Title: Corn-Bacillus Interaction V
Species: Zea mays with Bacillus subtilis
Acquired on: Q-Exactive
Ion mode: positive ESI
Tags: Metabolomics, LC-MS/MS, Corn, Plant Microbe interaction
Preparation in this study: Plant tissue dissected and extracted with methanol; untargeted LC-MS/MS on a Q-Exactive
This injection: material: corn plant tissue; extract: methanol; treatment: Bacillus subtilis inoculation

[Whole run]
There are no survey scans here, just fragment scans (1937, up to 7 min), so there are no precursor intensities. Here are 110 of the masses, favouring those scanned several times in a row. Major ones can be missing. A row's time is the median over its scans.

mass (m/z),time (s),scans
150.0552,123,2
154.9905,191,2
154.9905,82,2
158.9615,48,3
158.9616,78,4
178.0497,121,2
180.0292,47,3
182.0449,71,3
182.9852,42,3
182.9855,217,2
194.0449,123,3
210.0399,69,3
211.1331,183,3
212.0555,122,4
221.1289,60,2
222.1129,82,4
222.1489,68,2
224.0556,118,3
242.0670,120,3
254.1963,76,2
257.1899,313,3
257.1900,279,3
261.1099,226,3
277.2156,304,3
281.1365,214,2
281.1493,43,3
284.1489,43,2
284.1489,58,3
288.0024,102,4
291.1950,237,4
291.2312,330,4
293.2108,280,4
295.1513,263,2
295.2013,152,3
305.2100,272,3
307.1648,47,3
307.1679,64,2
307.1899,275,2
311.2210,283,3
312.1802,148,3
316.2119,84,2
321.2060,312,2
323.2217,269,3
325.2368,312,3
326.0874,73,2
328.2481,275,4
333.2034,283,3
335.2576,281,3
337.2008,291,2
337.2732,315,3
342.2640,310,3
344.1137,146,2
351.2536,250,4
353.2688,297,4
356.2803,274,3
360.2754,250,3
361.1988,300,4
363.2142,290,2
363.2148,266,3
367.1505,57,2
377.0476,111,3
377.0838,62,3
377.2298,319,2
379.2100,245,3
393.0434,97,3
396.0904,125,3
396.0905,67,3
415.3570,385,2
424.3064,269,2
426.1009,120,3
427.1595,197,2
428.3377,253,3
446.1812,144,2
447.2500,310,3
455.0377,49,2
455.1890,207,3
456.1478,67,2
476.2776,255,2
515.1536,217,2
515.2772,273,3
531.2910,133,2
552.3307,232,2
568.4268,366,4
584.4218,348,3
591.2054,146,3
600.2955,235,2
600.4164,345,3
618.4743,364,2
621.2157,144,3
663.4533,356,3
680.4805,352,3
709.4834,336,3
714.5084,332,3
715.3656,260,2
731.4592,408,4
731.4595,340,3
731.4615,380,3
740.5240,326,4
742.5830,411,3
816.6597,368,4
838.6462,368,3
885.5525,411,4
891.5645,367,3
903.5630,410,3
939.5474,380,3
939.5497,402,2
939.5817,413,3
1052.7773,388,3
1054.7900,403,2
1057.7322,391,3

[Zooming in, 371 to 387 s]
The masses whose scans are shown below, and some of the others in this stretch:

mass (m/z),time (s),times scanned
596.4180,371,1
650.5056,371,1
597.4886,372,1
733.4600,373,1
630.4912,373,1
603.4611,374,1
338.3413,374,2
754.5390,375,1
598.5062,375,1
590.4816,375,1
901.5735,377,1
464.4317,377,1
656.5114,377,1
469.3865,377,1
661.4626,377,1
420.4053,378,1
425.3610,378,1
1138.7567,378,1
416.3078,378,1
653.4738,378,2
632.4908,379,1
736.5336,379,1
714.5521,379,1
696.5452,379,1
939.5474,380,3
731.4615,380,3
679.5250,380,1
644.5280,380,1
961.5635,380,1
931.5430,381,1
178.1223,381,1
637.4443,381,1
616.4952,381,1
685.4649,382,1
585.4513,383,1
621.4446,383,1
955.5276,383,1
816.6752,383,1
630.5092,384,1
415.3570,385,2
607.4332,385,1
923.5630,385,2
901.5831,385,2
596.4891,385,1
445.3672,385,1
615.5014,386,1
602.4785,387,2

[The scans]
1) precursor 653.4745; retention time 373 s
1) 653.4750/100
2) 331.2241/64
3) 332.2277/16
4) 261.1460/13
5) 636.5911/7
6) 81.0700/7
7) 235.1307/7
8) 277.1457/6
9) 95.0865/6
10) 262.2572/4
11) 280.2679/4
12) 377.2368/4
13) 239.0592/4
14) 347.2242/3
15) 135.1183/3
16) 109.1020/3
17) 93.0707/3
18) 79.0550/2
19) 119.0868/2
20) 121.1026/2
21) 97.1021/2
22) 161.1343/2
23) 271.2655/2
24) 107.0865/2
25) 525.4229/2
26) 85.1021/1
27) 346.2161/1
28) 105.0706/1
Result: Best ion formula, uncertain: C39H66NaO6+.
Peak assignments:
  81.0700: C6H9+
  93.0707: C7H9+
  95.0865: C7H11+
  109.1020: C8H13+
  235.1307: C12H20NaO3+
  261.1460: C14H22NaO3+
  331.2241: C19H32NaO3+
  347.2242: C21H31O4+
  653.4750: C39H66NaO6+ precursor

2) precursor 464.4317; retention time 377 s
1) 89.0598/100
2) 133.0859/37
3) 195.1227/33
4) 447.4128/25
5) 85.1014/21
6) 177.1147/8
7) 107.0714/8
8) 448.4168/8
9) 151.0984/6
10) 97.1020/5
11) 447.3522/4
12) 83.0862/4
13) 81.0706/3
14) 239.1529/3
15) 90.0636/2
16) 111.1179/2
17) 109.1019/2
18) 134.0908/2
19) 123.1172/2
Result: [M+NH4]+ of C26H54O5; a weak lead is 2-[2-[2-(2-octadecoxyethoxy)ethoxy]ethoxy]ethanol, CCCCCCCCCCCCCCCCCCOCCOCCOCCOCCO or something close to it. Class: Organooxygen compounds.
Peak assignments:
  85.1014: C6H13+
  97.1020: C7H13+
  107.0714: C4H11O3+
  195.1227: C8H19O5+

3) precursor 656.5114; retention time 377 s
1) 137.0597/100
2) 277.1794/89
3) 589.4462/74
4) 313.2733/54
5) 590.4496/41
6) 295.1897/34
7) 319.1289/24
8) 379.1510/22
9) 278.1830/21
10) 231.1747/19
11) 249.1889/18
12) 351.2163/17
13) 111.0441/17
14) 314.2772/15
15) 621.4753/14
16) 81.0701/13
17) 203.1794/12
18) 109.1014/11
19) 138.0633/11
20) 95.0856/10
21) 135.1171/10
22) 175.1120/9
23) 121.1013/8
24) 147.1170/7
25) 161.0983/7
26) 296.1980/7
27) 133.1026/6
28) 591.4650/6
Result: Likely formula C37H66O8 ([M+NH4]+, ion C37H70NO8+).
Peak assignments:
  81.0701: C6H9+
  95.0856: C7H11+
  109.1014: C8H13+
  111.0441: C6H7O2+
  121.1013: C9H13+
  135.1171: C10H15+
  137.0597: C8H9O2+
  147.1170: C11H15+
  175.1120: C12H15O+
  203.1794: C15H23+
  231.1747: C16H23O+
  277.1794: C17H25O3+
  295.1897: C17H27O4+
  313.2733: C19H37O3+
  351.2163: C20H31O5+
  589.4462: C36H61O6+
  591.4650: C36H63O6+
  621.4753: C37H65O7+ (H2O + NH3 lost)

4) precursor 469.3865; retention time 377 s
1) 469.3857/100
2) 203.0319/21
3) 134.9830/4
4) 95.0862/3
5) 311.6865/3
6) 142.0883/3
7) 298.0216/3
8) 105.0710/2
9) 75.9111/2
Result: Comes out with scan 2, and the two masses fit one molecule, C26H54O5, as [M+NH4]+ there and [M+Na]+ here. That would make the ion C26H54NaO5+.

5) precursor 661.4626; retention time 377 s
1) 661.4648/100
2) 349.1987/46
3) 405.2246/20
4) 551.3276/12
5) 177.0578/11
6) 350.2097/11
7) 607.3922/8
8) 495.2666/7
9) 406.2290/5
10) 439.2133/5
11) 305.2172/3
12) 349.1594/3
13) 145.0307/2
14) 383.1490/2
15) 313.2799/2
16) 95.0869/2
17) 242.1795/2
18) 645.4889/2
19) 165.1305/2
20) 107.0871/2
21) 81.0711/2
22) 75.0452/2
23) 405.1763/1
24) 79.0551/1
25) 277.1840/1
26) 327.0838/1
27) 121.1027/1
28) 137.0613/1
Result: Elutes with scan 3, and the two masses fit one molecule, C37H66O8, as [M+NH4]+ there and [M+Na]+ here. The ion is then C37H66NaO8+.
Peak assignments:
  350.2097: C20H30O5+•
  405.2246: C21H34NaO6+
  661.4648: C37H66NaO8+ precursor
Possible structures for C37H66O8 [M+Na]+ (probability):
  CCCCCCCCCCCCCCCC(=O)OCC(O)COC(=O)CC=CCC1C(O)CC(O)C1C=CC(O)CCCCC, p=23%
  CCCCCC(O)C=CC1C(O)CC(O)C1CC=CCC(=O)OCC(O)COC(=O)CCCCCCCCCCCCC(C)C, p=13%
  something else, p=64%

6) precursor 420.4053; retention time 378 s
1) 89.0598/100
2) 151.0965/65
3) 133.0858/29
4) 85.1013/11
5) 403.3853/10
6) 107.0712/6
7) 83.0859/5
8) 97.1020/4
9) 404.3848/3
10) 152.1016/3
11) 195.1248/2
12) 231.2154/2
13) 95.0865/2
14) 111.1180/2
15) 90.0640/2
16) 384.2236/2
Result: [M+NH4]+ of C24H50O4; a weak lead is 2-[2-(2-octadecoxyethoxy)ethoxy]ethanol, CCCCCCCCCCCCCCCCCCOCCOCCOCCO or something close to it. Class: Organooxygen compounds.
Peak assignments:
  83.0859: C6H11+
  85.1013: C6H13+
  107.0712: C4H11O3+
  151.0965: C6H15O4+

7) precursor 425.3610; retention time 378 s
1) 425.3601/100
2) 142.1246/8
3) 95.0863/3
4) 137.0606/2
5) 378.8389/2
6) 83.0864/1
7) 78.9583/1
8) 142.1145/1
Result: Comes out with scan 6, and together they fit one molecule, C24H50O4, as [M+NH4]+ there and [M+Na]+ here. So this ion is probably C24H50NaO4+.

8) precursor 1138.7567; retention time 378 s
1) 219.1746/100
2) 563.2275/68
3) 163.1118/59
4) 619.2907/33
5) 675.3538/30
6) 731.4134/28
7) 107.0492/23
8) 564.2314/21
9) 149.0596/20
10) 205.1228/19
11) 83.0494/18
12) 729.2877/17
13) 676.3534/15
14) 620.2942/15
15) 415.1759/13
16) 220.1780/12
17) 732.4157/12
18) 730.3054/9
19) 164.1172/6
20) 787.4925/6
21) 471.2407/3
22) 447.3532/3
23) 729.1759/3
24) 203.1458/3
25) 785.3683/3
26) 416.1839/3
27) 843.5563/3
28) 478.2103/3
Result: Best ion formula, uncertain: C69H104NO12+.
Peak assignments:
  83.0494: C5H7O+
  107.0492: C7H7O+
  149.0596: C9H9O2+
  163.1118: C11H15O+
  205.1228: C13H17O2+
  219.1746: C15H23O+
  415.1759: C23H27O7+
  675.3538: C40H51O9+
  676.3534: C39H50NO9+
  729.2877: C41H45O12+
  731.4134: C44H59O9+
  787.4925: C52H67O6+
Possible structures for C69H100O12 [M+NH4]+ (probability):
  CC(C)(C)c1cc(CCC(=O)OC(OC(=O)CCc2cc(C(C)(C)C)c(O)c(C(C)(C)C)c2)(OC(=O)CCc2cc(C(C)(C)C)c(O)c(C(C)(C)C)c2)OC(=O)CCc2cc(C(C)(C)C)c(O)c(C(C)(C)C)c2)cc(C(C)(C)C)c1O, p=11%
  CC(C)(C)c1cc(CCC(=O)OCC(COC(=O)CCc2cc(C(C)(C)C)c(O)c(C(C)(C)C)c2)(COC(=O)CCc2cc(C(C)(C)C)c(O)c(C(C)(C)C)c2)COC(=O)CCc2cc(C(C)(C)C)c(O)c(C(C)(C)C)c2)ccc1O, p=9%
  something else, p=80%

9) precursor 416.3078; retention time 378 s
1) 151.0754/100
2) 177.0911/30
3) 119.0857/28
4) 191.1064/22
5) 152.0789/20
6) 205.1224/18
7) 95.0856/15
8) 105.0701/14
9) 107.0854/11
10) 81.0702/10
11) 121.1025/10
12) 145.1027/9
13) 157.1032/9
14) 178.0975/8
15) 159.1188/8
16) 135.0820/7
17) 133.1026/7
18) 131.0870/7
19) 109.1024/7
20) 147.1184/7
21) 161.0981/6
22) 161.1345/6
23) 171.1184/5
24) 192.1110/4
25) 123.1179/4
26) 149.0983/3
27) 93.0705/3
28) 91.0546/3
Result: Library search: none. Formula: undetermined. By mass alone: 119.0857 C9H11+, 109.1024 C8H13+, 107.0854 C8H11+, 105.0701 C8H9+, 95.0856 C7H11+, 81.0702 C6H9+.

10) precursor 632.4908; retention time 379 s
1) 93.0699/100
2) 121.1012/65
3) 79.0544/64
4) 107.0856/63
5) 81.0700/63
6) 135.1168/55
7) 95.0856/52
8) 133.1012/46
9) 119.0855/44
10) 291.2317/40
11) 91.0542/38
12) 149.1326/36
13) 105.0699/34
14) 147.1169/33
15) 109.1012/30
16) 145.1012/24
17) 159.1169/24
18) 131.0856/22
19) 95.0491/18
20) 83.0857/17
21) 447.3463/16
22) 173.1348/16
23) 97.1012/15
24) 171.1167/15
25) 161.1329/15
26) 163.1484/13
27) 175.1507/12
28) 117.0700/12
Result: C38H66NO6+ fits the precursor's mass; [M+H]+ of C38H65NO6. Structure not assigned.
Peak assignments:
  79.0544: C6H7+
  81.0700: C6H9+
  83.0857: C6H11+
  91.0542: C7H7+
  93.0699: C7H9+
  95.0491: C6H7O+
  95.0856: C7H11+
  97.1012: C7H13+
  105.0699: C8H9+
  107.0856: C8H11+
  109.1012: C8H13+
  117.0700: C9H9+
  119.0855: C9H11+
  121.1012: C9H13+
  131.0856: C10H11+
  133.1012: C10H13+
  135.1168: C10H15+
  145.1012: C11H13+
  147.1169: C11H15+
  149.1326: C11H17+
  159.1169: C12H15+
  161.1329: C12H17+
  163.1484: C12H19+
  171.1167: C13H15+
  291.2317: C19H31O2+
  447.3463: C28H47O4+

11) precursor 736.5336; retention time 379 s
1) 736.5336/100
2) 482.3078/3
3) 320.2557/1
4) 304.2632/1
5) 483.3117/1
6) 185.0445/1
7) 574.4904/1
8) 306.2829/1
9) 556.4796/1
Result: Best ion formula, uncertain: C40H75NNaO9+.
Peak assignments:
  185.0445: C8H9O5+
  320.2557: C18H35NNaO2+
  736.5336: C40H75NNaO9+ precursor

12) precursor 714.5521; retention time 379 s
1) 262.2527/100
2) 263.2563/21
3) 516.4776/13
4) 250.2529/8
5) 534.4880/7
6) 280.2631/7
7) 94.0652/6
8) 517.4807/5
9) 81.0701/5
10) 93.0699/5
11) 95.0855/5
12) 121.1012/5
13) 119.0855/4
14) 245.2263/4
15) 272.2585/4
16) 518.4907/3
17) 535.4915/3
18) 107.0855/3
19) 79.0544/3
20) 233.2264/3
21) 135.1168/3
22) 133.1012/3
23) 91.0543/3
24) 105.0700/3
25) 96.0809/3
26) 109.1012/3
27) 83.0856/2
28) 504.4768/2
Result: A weak lead: HexCer 34:2;O3, C40H75NO9, [M+H]+.
Peak assignments:
  81.0701: C6H9+
  93.0699: C7H9+
  94.0652: C6H8N+
  95.0855: C7H11+
  119.0855: C9H11+
  121.1012: C9H13+
  250.2529: C17H32N+
  262.2527: C18H32N+
  280.2631: C18H34NO+
  516.4776: C34H62NO2+
  534.4880: C34H64NO3+

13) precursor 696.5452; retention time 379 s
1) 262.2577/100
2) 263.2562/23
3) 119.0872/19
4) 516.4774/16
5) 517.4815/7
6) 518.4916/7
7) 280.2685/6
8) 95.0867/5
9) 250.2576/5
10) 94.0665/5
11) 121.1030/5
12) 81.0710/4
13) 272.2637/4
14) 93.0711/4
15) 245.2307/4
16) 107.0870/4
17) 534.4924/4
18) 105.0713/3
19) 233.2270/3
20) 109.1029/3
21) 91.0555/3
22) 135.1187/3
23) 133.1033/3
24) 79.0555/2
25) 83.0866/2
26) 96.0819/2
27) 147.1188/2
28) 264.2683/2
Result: Appears at about the same time as scan 12, and together they fit one molecule, C40H75NO9, as [M+H]+ there and [M+H-H2O]+ here. So this ion is probably C40H74NO8+.

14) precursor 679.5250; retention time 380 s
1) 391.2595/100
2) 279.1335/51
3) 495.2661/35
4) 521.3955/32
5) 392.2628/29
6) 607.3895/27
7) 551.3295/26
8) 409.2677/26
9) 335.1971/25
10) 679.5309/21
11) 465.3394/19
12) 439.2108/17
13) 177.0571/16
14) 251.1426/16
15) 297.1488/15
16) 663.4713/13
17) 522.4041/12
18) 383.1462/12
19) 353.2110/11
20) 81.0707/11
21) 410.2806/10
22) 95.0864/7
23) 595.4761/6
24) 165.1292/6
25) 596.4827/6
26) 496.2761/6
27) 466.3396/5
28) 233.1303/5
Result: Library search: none. Formula: undetermined. By mass alone: 95.0864 C7H11+, 81.0707 C6H9+.

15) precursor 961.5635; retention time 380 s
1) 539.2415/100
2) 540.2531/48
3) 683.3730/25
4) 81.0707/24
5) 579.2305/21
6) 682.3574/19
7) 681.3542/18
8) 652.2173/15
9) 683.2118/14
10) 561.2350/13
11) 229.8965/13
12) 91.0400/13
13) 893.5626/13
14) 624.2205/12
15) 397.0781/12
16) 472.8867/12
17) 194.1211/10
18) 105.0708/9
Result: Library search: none. Formula: undetermined. By mass alone: 105.0708 C8H9+, 81.0707 C6H9+.

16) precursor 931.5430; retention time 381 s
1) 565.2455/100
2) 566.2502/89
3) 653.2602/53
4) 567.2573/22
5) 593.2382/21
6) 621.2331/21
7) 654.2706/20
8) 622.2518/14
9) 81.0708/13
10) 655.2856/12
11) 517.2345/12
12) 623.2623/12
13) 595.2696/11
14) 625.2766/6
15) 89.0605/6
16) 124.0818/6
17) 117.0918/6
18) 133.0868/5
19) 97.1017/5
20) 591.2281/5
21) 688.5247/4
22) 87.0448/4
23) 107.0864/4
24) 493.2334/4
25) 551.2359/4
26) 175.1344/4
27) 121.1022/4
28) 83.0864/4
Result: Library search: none. Formula: undetermined. By mass alone: 117.0918 C6H13O2+, 89.0605 C4H9O2+, 81.0708 C6H9+.

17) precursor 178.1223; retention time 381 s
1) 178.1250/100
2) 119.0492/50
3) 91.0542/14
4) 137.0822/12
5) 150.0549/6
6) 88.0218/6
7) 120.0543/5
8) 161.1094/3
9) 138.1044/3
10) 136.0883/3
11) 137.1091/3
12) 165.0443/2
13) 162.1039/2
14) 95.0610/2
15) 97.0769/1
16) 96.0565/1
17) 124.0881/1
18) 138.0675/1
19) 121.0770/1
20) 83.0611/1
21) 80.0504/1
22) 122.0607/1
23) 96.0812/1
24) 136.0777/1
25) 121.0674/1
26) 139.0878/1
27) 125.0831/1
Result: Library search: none. Ranked ion formulas (unconfirmed): C11H16NO+ 0.22. Precursor loses C3H9N to 119.0492. By mass alone: 91.0542 C7H7+. Possible markers: 91.0542 (benzyl or tropylium).

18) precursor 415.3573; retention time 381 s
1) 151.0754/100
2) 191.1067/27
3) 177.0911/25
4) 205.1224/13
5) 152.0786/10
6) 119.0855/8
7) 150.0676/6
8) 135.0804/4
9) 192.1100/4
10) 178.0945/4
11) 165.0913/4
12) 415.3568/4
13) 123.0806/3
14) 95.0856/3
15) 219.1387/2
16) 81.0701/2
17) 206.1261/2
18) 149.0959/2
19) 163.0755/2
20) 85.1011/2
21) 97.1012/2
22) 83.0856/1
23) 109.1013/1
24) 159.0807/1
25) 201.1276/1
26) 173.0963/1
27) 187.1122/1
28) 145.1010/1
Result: Best ion formula, uncertain: C28H47O2+. Class: Prenol lipids.
Peak assignments:
  119.0855: C9H11+
  135.0804: C9H11O+
  151.0754: C9H11O2+
  177.0911: C11H13O2+
  191.1067: C12H15O2+
  205.1224: C13H17O2+
  415.3568: C28H47O2+ precursor
Possible structures for C28H46O2 [M+H]+ (probability):
  CC(C)=CCCC(C)CCCC(C)CCCC1(C)CCc2cc(O)c(C)c(C)c2O1, p=28%
  CC(C)=CCCC(C)CCCC(C)CCCC1(C)CCc2c(C)c(O)cc(C)c2O1, p=13%
  something else, p=59%

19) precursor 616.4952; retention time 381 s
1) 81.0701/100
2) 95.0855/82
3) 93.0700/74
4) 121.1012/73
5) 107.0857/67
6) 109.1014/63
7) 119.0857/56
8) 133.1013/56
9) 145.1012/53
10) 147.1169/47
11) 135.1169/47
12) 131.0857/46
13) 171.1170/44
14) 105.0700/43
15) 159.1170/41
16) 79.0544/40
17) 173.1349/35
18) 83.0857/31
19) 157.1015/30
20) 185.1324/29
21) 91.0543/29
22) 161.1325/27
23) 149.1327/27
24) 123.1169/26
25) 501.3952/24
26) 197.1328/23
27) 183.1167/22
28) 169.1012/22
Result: Likely formula C38H62O5 ([M+NH4]+, ion C38H66NO5+).
Peak assignments:
  79.0544: C6H7+
  81.0701: C6H9+
  83.0857: C6H11+
  91.0543: C7H7+
  93.0700: C7H9+
  95.0855: C7H11+
  105.0700: C8H9+
  107.0857: C8H11+
  109.1014: C8H13+
  119.0857: C9H11+
  121.1012: C9H13+
  123.1169: C9H15+
  131.0857: C10H11+
  133.1013: C10H13+
  135.1169: C10H15+
  145.1012: C11H13+
  147.1169: C11H15+
  149.1327: C11H17+
  157.1015: C12H13+
  159.1170: C12H15+
  161.1325: C12H17+
  169.1012: C13H13+
  171.1170: C13H15+
  183.1167: C14H15+
  185.1324: C14H17+
  197.1328: C15H17+
  501.3952: C32H53O4+

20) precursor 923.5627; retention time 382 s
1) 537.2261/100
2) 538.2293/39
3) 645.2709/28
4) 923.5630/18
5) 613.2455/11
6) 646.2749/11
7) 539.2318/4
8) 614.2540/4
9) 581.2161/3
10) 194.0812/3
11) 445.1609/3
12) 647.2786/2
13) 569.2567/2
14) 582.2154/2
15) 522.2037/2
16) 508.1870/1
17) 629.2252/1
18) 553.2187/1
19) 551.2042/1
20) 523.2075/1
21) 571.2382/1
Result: Best ion formula, uncertain: C56H76N4NaO6+. Another ion of the same compound would help confirm this.
Peak assignments:
  613.2455: C35H34N4NaO5+
  923.5630: C56H76N4NaO6+ precursor

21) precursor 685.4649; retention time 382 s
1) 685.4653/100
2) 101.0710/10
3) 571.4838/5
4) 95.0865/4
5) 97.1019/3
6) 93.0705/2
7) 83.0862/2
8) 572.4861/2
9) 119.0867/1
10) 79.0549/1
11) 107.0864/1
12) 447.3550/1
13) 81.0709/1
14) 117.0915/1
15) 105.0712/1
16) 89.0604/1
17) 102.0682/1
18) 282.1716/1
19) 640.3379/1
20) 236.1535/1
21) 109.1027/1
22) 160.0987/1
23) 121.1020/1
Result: Best ion formula, uncertain: C41H65O8+. Another ion of the same compound would help confirm this.

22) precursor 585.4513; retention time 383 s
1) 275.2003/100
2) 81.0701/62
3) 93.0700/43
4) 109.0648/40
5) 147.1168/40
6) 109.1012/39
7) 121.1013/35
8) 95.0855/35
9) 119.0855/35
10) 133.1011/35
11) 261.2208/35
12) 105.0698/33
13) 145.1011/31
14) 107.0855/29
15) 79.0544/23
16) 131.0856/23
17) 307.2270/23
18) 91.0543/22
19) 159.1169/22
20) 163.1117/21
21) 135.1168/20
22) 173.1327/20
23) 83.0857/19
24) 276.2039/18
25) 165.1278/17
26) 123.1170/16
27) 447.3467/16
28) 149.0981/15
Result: Best ion formula, uncertain: C37H61O5+.
Peak assignments:
  79.0544: C6H7+
  81.0701: C6H9+
  83.0857: C6H11+
  91.0543: C7H7+
  93.0700: C7H9+
  95.0855: C7H11+
  105.0698: C8H9+
  107.0855: C8H11+
  109.0648: C7H9O+
  109.1012: C8H13+
  119.0855: C9H11+
  121.1013: C9H13+
  123.1170: C9H15+
  131.0856: C10H11+
  133.1011: C10H13+
  135.1168: C10H15+
  145.1011: C11H13+
  147.1168: C11H15+
  159.1169: C12H15+
  163.1117: C11H15O+
  165.1278: C11H17O+
  173.1327: C13H17+
  261.2208: C18H29O+
  275.2003: C18H27O2+
  307.2270: C19H31O3+
  447.3467: C28H47O4+

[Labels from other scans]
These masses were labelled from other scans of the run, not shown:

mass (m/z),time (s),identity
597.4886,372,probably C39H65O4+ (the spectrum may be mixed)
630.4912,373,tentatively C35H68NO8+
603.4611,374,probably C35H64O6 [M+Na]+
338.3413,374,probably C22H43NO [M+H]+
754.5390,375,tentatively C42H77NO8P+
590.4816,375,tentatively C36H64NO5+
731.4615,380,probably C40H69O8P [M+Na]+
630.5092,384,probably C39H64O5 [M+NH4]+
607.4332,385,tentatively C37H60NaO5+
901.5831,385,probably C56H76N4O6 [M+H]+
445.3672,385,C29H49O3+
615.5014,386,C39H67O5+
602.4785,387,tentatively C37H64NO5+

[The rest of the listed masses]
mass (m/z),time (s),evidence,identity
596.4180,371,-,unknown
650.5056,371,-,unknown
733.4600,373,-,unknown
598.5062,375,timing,probably [M+NH4]+ of the molecule that gives 603.4611 (C35H64O6)
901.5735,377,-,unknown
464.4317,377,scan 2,"tentatively 2-[2-[2-(2-octadecoxyethoxy)ethoxy]ethoxy]ethanol or an isomer, C26H54O5 [M+NH4]+, usually a lab contaminant"
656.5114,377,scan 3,probably C37H66O8 [M+NH4]+
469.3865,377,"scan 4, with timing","probably [M+Na]+ of the molecule that gives 464.4317 (C26H54O5), usually a lab contaminant"
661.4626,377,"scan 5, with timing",probably [M+Na]+ of the molecule that gives 656.5114 (C37H66O8)
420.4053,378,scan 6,"tentatively 2-[2-(2-octadecoxyethoxy)ethoxy]ethanol or an isomer, C24H50O4 [M+NH4]+, usually a lab contaminant"
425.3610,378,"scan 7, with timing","probably [M+Na]+ of the molecule that gives 420.4053 (tentatively 2-[2-(2-octadecoxyethoxy)ethoxy]ethanol or an isomer), usually a lab contaminant"
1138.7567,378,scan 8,tentatively C69H104NO12+
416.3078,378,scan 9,unknown
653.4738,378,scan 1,tentatively C39H66NaO6+
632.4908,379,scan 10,probably C38H65NO6 [M+H]+
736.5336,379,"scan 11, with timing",probably [M+Na]+ of the molecule that gives 714.5521 (tentatively HexCer 34:2;O3)
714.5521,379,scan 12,"tentatively HexCer 34:2;O3, C40H75NO9 [M+H]+"
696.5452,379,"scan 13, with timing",probably [M+H-H2O]+ of the molecule that gives 714.5521 (tentatively HexCer 34:2;O3)
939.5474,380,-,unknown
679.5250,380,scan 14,unknown
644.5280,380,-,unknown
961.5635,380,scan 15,unknown
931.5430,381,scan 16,unknown
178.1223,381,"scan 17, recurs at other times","unknown (perhaps background, or a peak's tail)"
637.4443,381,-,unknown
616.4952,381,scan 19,probably C38H62O5 [M+NH4]+
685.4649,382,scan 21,tentatively C41H65O8+
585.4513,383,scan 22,tentatively C37H61O5+
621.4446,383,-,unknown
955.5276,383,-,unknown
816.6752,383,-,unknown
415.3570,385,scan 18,tentatively C28H47O2+
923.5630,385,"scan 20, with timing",probably [M+Na]+ of the molecule that gives 901.5831 (C56H76N4O6)
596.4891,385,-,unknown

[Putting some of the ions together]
- At 374 s, 2 masses probably come from one molecule, C35H64O6: 603.4611 [M+Na]+ and 598.5062 [M+NH4]+.
- At 377 s, 2 masses probably come from one molecule, tentatively 2-[2-[2-(2-octadecoxyethoxy)ethoxy]ethoxy]ethanol or an isomer (C26H54O5), usually a lab contaminant: 464.4317 [M+NH4]+ and 469.3865 [M+Na]+.
- At 377 s, 2 masses probably come from one molecule, C37H66O8: 656.5114 [M+NH4]+ and 661.4626 [M+Na]+.
- At 378 s, 2 masses probably come from one molecule, tentatively 2-[2-(2-octadecoxyethoxy)ethoxy]ethanol or an isomer (C24H50O4), usually a lab contaminant: 420.4053 [M+NH4]+ and 425.3610 [M+Na]+.
- At 379 s, 3 masses probably come from one molecule, tentatively HexCer 34:2;O3 (C40H75NO9): 714.5521 [M+H]+, 736.5336 [M+Na]+ and 696.5452 [M+H-H2O]+.
- At 385 s, 2 masses probably come from one molecule, C56H76N4O6: 901.5831 [M+H]+ and 923.5630 [M+Na]+.